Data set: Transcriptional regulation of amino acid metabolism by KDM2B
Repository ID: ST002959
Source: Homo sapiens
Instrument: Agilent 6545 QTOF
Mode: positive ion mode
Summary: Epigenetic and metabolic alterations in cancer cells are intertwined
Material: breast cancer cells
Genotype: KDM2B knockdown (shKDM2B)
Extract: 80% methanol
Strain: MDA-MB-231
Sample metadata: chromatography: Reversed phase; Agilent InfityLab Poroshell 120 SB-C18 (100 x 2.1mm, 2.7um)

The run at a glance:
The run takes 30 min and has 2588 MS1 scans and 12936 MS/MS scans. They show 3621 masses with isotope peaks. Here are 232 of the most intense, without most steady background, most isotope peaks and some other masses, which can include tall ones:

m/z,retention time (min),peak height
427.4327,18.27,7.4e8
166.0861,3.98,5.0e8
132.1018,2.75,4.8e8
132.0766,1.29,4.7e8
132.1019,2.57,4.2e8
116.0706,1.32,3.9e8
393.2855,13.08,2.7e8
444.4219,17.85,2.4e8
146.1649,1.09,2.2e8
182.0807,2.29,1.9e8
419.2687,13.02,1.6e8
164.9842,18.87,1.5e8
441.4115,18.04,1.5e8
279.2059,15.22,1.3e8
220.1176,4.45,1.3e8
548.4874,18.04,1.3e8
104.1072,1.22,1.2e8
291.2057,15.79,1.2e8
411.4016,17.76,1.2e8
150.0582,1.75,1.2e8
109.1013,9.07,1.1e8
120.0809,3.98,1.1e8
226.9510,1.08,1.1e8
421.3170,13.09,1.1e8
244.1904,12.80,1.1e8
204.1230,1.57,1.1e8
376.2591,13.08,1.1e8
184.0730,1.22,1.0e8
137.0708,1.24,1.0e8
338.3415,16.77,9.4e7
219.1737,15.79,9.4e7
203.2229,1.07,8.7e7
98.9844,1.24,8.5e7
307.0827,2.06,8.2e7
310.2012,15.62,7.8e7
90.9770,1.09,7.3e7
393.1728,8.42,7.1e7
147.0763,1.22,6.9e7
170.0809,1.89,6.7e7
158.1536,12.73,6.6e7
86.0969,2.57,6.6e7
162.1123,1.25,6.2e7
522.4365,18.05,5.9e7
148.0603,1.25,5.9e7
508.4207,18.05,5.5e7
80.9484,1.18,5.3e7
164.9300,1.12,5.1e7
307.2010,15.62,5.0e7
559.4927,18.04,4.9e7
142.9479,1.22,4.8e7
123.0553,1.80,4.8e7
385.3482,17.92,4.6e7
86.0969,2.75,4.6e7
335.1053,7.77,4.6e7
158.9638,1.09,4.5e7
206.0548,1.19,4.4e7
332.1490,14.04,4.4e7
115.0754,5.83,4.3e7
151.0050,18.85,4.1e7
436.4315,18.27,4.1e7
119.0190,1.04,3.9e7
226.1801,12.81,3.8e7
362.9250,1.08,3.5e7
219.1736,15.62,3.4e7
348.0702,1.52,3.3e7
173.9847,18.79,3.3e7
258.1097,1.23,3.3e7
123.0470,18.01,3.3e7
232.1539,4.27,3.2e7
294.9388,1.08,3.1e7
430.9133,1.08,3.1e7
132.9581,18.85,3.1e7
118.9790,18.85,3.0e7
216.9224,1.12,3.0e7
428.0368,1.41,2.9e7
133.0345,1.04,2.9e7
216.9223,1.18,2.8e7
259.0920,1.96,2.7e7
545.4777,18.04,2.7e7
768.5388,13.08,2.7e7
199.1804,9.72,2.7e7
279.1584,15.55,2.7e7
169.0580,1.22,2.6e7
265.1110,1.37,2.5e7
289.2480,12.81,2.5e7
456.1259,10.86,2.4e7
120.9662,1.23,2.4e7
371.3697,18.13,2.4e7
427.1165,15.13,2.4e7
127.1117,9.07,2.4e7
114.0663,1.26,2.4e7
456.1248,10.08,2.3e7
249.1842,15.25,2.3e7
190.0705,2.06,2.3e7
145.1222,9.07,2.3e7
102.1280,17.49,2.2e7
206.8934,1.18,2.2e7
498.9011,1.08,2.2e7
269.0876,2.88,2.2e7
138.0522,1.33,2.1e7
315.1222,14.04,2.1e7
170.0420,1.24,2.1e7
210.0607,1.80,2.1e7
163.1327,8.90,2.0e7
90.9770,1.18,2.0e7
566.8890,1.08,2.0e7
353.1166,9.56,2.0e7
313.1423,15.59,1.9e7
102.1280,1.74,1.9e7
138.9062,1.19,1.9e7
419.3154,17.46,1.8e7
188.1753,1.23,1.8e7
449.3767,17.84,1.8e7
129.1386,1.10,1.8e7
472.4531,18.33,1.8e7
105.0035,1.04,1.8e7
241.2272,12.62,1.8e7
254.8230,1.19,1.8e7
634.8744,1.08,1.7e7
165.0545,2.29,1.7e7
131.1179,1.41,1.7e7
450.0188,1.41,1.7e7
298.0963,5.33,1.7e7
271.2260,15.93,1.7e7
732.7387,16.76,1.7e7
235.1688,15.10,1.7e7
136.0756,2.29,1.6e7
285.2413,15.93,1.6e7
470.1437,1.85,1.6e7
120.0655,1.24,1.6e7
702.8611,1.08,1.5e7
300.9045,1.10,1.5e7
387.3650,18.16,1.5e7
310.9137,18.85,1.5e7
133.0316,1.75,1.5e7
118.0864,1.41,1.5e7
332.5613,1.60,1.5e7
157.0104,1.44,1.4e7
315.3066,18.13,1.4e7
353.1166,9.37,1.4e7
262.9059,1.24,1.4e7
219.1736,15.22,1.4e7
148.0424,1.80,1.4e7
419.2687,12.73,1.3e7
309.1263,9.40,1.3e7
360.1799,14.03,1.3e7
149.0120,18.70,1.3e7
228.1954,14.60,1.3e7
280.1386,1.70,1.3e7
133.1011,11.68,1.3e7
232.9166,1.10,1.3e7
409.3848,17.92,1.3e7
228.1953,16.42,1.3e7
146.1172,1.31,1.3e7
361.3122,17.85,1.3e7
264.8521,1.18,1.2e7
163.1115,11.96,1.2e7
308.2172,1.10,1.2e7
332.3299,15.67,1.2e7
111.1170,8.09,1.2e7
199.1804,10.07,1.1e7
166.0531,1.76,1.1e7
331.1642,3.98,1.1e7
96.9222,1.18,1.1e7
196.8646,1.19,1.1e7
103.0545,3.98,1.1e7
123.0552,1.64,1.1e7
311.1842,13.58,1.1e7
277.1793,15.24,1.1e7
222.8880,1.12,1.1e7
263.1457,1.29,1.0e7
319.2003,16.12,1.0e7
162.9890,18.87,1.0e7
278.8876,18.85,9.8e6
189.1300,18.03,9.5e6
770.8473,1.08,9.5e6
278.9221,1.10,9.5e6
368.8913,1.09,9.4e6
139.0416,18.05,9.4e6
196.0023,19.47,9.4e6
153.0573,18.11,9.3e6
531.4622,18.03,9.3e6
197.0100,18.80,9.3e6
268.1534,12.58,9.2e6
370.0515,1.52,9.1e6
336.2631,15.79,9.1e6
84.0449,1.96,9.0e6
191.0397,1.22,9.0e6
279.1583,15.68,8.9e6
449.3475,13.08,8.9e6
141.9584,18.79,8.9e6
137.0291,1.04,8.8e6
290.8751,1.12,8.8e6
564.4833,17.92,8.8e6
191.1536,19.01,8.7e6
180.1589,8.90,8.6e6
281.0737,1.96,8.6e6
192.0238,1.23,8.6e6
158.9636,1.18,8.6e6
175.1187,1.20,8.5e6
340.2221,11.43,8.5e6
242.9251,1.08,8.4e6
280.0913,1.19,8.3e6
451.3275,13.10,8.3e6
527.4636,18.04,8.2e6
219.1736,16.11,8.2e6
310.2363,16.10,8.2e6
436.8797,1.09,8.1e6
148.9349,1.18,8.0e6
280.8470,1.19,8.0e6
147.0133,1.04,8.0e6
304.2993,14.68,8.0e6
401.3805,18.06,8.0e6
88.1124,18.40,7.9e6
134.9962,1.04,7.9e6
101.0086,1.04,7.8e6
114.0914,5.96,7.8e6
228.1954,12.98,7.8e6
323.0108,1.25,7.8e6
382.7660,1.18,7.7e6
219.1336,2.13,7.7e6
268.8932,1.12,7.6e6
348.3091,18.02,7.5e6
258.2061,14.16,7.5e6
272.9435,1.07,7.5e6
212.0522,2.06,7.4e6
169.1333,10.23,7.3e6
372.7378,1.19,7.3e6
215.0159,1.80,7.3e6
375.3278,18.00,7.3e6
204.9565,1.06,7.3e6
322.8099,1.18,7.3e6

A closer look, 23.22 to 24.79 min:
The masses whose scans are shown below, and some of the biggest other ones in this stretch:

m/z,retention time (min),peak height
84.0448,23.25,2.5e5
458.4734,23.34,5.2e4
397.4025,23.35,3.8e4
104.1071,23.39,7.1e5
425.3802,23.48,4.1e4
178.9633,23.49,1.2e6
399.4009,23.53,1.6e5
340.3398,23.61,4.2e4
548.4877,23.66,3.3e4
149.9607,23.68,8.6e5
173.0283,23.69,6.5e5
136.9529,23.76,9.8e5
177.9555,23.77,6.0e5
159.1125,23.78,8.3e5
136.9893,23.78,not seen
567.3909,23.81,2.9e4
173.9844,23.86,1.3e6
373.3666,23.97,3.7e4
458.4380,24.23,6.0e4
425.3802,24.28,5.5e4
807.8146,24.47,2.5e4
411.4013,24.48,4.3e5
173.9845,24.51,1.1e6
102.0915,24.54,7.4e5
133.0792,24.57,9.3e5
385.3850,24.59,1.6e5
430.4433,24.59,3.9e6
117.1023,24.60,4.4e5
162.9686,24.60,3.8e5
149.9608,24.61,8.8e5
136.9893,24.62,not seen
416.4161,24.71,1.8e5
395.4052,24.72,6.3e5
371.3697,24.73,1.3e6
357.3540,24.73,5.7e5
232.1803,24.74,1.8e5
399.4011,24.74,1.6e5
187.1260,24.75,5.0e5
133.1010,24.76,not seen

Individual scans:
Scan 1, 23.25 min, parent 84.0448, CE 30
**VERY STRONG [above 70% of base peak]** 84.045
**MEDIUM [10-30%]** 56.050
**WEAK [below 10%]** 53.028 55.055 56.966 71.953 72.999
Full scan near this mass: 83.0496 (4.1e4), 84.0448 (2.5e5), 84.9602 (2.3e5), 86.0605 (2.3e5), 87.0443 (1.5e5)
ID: Precursor loses CO to 56.050. Low-mass fragments fit 56.050 C3H6N+.

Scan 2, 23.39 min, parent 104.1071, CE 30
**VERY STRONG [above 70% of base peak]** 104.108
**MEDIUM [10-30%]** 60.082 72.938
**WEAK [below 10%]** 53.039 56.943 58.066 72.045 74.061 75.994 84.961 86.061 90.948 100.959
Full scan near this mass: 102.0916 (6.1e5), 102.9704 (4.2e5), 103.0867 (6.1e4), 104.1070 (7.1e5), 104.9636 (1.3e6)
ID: Ion formula probably C5H14NO+. The call may need more than this one scan.

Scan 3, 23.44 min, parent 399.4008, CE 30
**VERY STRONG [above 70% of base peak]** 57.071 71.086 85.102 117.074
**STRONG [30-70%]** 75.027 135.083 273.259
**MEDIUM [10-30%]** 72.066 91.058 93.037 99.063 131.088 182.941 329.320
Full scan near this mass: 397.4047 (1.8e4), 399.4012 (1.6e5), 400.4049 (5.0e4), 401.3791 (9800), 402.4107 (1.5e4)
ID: Low-mass fragments fit 85.102 C6H13+, 71.086 C5H11+.

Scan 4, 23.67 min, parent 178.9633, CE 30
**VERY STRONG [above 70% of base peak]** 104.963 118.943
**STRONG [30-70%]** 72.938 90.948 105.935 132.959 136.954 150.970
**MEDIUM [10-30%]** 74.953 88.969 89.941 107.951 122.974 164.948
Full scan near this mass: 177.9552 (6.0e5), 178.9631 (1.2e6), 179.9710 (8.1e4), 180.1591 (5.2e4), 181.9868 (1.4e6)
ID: Likely inorganic or metal-containing ion. (p = 0.80)

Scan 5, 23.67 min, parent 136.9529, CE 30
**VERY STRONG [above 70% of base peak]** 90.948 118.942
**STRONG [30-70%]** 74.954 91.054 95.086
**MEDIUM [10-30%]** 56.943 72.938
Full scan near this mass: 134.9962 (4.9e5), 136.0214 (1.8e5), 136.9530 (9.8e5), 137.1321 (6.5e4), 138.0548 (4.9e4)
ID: Likely inorganic or metal-containing ion. (p = 0.80)

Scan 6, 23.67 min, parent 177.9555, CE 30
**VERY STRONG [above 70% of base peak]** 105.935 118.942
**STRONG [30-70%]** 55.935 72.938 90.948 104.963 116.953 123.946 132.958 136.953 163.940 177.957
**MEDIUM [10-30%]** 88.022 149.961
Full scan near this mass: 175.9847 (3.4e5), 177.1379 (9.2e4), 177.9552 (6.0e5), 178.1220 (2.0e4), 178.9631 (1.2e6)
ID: Likely inorganic or metal-containing ion. (p = 0.80)

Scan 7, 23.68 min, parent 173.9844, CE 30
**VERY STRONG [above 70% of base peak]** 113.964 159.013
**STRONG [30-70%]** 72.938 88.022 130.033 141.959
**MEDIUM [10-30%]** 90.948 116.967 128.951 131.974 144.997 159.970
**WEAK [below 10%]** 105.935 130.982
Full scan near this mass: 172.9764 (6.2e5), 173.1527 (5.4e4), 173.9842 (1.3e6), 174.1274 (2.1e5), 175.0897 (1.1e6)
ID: Likely inorganic or metal-containing ion. (p = 0.80)

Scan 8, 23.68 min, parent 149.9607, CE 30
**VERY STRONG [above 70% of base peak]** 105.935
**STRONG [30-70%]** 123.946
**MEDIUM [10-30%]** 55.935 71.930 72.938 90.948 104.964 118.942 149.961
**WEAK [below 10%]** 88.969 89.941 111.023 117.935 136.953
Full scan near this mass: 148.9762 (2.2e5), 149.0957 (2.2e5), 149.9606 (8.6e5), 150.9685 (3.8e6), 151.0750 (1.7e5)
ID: Likely inorganic or metal-containing ion. (p = 0.80)

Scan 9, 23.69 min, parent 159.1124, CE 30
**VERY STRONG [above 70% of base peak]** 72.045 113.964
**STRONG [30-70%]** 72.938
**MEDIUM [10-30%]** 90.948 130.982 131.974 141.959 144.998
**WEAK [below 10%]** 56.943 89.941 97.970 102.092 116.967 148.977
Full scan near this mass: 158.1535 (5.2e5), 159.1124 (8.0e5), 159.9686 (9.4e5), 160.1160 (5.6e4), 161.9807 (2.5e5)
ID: Likely formula C7H14N2O2 ([M+H]+, ion C7H15N2O2+). Much of the strong signal is not assigned to this ion.

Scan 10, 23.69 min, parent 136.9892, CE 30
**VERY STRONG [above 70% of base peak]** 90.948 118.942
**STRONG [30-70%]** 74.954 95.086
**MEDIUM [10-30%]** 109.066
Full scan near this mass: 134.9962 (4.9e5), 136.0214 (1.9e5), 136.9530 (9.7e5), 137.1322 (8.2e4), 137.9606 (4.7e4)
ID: Likely inorganic or metal-containing ion. (p = 0.80)

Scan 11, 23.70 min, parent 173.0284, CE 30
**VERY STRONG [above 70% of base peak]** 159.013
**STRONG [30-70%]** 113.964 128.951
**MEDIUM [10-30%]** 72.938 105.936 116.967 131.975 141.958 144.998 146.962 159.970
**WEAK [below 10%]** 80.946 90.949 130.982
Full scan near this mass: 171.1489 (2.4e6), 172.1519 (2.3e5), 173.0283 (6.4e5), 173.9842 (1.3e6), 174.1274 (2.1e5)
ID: Likely inorganic or metal-containing ion. (p = 0.80)

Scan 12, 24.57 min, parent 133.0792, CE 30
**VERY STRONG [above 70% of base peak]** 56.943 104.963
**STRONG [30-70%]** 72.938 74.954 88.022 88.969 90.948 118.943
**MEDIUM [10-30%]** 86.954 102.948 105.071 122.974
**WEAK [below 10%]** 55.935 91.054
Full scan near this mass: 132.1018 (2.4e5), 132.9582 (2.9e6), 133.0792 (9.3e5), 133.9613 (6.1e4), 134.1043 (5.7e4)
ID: Likely inorganic or metal-containing ion. (p = 0.80) The spectrum may be mixed.

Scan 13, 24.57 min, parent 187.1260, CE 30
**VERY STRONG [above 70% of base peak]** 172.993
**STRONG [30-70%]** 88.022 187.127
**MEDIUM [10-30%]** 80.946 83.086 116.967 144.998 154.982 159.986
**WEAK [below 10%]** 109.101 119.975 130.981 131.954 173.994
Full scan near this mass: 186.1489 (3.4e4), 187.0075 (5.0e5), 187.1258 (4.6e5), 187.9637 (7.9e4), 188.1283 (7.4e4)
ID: Likely formula C9H18N2S ([M+H]+, ion C9H19N2S+). Much of the strong signal is not assigned to this ion. The spectrum may be mixed.

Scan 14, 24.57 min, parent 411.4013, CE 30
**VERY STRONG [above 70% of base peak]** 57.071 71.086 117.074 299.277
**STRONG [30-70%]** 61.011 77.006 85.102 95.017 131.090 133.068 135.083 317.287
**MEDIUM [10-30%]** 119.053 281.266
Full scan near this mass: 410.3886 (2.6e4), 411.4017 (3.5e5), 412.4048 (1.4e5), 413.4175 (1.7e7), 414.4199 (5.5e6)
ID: Low-mass fragments fit 85.102 C6H13+, 71.086 C5H11+.

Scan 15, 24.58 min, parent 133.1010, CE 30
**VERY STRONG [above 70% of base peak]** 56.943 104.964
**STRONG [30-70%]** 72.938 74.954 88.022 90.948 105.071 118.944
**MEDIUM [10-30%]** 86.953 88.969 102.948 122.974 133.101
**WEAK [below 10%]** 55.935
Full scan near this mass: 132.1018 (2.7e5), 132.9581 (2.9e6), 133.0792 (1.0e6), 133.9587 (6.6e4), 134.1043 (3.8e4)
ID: Likely inorganic or metal-containing ion. (p = 0.80)

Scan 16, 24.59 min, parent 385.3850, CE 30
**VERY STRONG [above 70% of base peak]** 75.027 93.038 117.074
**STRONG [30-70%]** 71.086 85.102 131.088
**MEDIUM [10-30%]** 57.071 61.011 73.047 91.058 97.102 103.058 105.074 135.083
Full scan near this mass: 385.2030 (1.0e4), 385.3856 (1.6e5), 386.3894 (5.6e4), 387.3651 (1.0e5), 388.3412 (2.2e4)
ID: Low-mass fragments fit 97.102 C7H13+, 85.102 C6H13+, 71.086 C5H11+.

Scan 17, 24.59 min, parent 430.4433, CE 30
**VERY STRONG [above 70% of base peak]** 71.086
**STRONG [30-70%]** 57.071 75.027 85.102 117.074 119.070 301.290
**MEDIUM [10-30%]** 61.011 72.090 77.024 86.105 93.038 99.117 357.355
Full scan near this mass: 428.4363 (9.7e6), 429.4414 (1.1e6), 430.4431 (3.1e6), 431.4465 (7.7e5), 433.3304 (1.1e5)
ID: Low-mass fragments fit 119.070 C5H11O3+, 99.117 C7H15+, 85.102 C6H13+, 77.024 C2H5O3+, 71.086 C5H11+.

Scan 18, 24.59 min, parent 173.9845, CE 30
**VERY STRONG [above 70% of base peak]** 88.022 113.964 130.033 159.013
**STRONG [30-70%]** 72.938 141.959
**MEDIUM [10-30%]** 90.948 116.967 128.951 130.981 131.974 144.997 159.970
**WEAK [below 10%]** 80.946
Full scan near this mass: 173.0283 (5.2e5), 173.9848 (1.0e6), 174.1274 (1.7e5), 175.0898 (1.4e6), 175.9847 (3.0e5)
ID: Likely inorganic or metal-containing ion. (p = 0.80)

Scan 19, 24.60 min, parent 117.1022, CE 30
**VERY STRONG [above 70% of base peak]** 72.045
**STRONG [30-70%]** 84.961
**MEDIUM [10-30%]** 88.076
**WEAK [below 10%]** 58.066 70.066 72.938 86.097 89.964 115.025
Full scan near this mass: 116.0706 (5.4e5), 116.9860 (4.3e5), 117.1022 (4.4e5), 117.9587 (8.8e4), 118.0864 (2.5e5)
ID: Likely formula C5H12N2O ([M+H]+, ion C5H13N2O+). (p = 0.90).
Assigned peaks: 88.076 C4H10NO+ (loss of CH3N) | 72.045 C3H6NO+ (loss of C2H7N) | 70.066 C4H8N+ (loss of CH5NO) | 58.066 C3H8N+ (loss of C2H5NO)
Ranked candidates for C5H12N2O [M+H]+: Tetramethylurea, CN(C)C(=O)N(C)C 0.53 | 3-amino-N,N-dimethylpropanamide, CN(C)C(=O)CCN 0.03 | other 0.44

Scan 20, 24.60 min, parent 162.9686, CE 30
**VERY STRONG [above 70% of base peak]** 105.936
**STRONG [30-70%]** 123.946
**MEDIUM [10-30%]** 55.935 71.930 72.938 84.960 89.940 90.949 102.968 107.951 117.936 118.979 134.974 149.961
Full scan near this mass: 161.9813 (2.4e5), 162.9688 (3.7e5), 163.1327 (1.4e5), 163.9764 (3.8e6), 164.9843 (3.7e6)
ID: Likely inorganic or metal-containing ion. (p = 0.80)

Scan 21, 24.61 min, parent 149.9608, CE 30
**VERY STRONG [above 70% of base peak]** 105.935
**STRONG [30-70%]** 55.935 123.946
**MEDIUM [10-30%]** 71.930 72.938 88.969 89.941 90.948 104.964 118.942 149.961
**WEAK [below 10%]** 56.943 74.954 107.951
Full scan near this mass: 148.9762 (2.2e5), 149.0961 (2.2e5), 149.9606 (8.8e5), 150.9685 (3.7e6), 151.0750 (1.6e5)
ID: Likely inorganic or metal-containing ion. (p = 0.80)

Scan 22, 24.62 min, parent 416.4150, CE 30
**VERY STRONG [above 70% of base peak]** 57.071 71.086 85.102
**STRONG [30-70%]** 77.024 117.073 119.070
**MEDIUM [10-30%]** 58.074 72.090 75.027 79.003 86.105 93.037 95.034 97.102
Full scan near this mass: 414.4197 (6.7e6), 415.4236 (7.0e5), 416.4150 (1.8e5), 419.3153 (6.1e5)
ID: Low-mass fragments fit 119.070 C5H11O3+, 97.102 C7H13+, 85.102 C6H13+, 77.024 C2H5O3+, 71.086 C5H11+.

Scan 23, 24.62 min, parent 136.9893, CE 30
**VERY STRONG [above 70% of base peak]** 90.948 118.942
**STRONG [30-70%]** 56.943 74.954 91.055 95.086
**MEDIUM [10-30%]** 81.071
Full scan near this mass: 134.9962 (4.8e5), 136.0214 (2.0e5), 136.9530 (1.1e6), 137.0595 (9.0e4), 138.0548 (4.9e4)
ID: Likely inorganic or metal-containing ion. (p = 0.80)

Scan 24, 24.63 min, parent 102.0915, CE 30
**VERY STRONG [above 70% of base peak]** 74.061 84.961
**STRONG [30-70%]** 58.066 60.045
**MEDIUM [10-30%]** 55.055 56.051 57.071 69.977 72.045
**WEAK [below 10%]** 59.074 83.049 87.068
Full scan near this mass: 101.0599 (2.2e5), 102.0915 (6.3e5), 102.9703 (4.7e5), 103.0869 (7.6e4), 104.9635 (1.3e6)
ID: Ion formula C5H12NO+; adduct and structure open. (p = 0.99).
Assigned peaks: 74.061 C3H8NO+ (loss of C2H4) | 72.045 C3H6NO+ (loss of C2H6) | 60.045 C2H6NO+ (loss of C3H6) | 58.066 C3H8N+ (loss of C2H4O) | 57.071 C4H9+ (loss of CH3NO) | 56.051 C3H6N+ (loss of C2H6O) | 55.055 C4H7+ (loss of CH5NO)

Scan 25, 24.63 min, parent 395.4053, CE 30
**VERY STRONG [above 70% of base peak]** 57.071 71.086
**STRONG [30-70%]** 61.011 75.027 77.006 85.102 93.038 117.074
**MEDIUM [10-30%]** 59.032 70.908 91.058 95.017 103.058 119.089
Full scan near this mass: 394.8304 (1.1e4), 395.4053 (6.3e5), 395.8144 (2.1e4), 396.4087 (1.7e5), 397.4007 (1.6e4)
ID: Low-mass fragments fit 85.102 C6H13+, 71.086 C5H11+.

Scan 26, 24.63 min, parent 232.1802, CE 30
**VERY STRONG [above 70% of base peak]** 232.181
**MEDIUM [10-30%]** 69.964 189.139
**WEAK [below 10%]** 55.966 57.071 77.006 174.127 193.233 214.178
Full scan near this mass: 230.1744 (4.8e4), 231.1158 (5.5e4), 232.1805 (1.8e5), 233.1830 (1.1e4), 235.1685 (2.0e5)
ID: Ion formula probably C14H22N3+. A better scan would help confirm this.

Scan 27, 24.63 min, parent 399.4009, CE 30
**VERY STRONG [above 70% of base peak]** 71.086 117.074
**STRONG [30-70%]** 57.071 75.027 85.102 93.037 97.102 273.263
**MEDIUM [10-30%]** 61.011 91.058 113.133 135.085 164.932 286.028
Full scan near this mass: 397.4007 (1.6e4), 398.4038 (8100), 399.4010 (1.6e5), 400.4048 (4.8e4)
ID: Low-mass fragments fit 113.133 C8H17+, 97.102 C7H13+, 85.102 C6H13+, 71.086 C5H11+, 57.071 C4H9+. Ranked ion formulas (unconfirmed): C26H55S+, score 0.14.

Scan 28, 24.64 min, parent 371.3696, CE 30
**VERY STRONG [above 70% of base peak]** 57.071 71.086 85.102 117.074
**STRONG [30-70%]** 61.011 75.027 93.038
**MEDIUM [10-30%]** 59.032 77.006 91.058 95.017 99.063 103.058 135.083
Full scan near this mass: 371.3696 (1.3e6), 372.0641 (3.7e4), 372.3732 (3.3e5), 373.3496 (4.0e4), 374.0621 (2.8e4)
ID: Low-mass fragments fit 85.102 C6H13+, 71.086 C5H11+.

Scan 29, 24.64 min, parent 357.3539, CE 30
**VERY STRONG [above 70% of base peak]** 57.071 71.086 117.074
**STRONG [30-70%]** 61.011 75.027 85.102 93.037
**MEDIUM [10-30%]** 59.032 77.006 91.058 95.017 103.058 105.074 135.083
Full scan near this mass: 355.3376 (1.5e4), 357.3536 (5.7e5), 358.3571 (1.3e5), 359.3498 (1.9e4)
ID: Low-mass fragments fit 85.102 C6H13+, 71.086 C5H11+.

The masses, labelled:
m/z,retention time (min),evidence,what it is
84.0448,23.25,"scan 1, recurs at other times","unlabelled (perhaps background, or a peak's tail)"
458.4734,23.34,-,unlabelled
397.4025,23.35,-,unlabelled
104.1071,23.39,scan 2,tentatively C5H14NO+
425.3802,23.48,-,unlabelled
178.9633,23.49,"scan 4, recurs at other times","probably an inorganic or metal-containing ion (perhaps background, or a peak's tail)"
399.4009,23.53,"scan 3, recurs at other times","unlabelled (perhaps background, or a peak's tail)"
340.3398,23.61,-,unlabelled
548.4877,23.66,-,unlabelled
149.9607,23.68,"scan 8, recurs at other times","probably an inorganic or metal-containing ion (perhaps background, or a peak's tail)"
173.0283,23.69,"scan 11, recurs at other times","probably an inorganic or metal-containing ion (perhaps background, or a peak's tail)"
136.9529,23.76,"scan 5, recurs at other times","probably an inorganic or metal-containing ion (perhaps background, or a peak's tail)"
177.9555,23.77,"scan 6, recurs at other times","probably an inorganic or metal-containing ion (perhaps background, or a peak's tail)"
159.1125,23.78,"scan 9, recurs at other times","probably C7H14N2O2 [M+H]+ (the spectrum may be mixed) (perhaps background, or a peak's tail)"
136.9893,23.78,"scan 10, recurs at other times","probably an inorganic or metal-containing ion (not in the survey scan, so doubtful) (perhaps background, or a peak's tail)"
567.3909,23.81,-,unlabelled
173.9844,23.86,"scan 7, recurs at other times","probably an inorganic or metal-containing ion (perhaps background, or a peak's tail)"
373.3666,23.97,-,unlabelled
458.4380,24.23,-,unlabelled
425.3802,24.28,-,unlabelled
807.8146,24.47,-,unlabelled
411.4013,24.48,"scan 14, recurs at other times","unlabelled (perhaps background, or a peak's tail)"
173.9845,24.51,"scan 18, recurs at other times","probably an inorganic or metal-containing ion (perhaps background, or a peak's tail)"
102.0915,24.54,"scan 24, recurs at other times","C5H12NO+ (perhaps background, or a peak's tail)"
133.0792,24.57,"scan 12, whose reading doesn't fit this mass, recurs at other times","unlabelled (perhaps background, or a peak's tail)"
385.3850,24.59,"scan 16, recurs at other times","unlabelled (perhaps background, or a peak's tail)"
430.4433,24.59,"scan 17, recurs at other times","unlabelled (perhaps background, or a peak's tail)"
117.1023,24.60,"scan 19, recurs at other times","probably C5H12N2O [M+H]+ (perhaps background, or a peak's tail)"
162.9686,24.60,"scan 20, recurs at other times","probably an inorganic or metal-containing ion (perhaps background, or a peak's tail)"
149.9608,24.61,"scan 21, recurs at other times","probably an inorganic or metal-containing ion (perhaps background, or a peak's tail)"
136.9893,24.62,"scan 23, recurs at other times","probably an inorganic or metal-containing ion (not in the survey scan, so doubtful) (perhaps background, or a peak's tail)"
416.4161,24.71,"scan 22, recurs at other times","unlabelled (perhaps background, or a peak's tail)"
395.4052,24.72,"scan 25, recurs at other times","unlabelled (perhaps background, or a peak's tail)"
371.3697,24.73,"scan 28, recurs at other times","unlabelled (perhaps background, or a peak's tail)"
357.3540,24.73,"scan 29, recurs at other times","unlabelled (perhaps background, or a peak's tail)"
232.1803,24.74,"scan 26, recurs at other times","tentatively C14H22N3+ (perhaps background, or a peak's tail)"
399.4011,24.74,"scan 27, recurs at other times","unlabelled (perhaps background, or a peak's tail)"
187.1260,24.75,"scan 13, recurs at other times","probably C9H18N2S [M+H]+ (the spectrum may be mixed) (perhaps background, or a peak's tail)"
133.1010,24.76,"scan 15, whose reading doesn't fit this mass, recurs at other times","unlabelled (perhaps background, or a peak's tail)"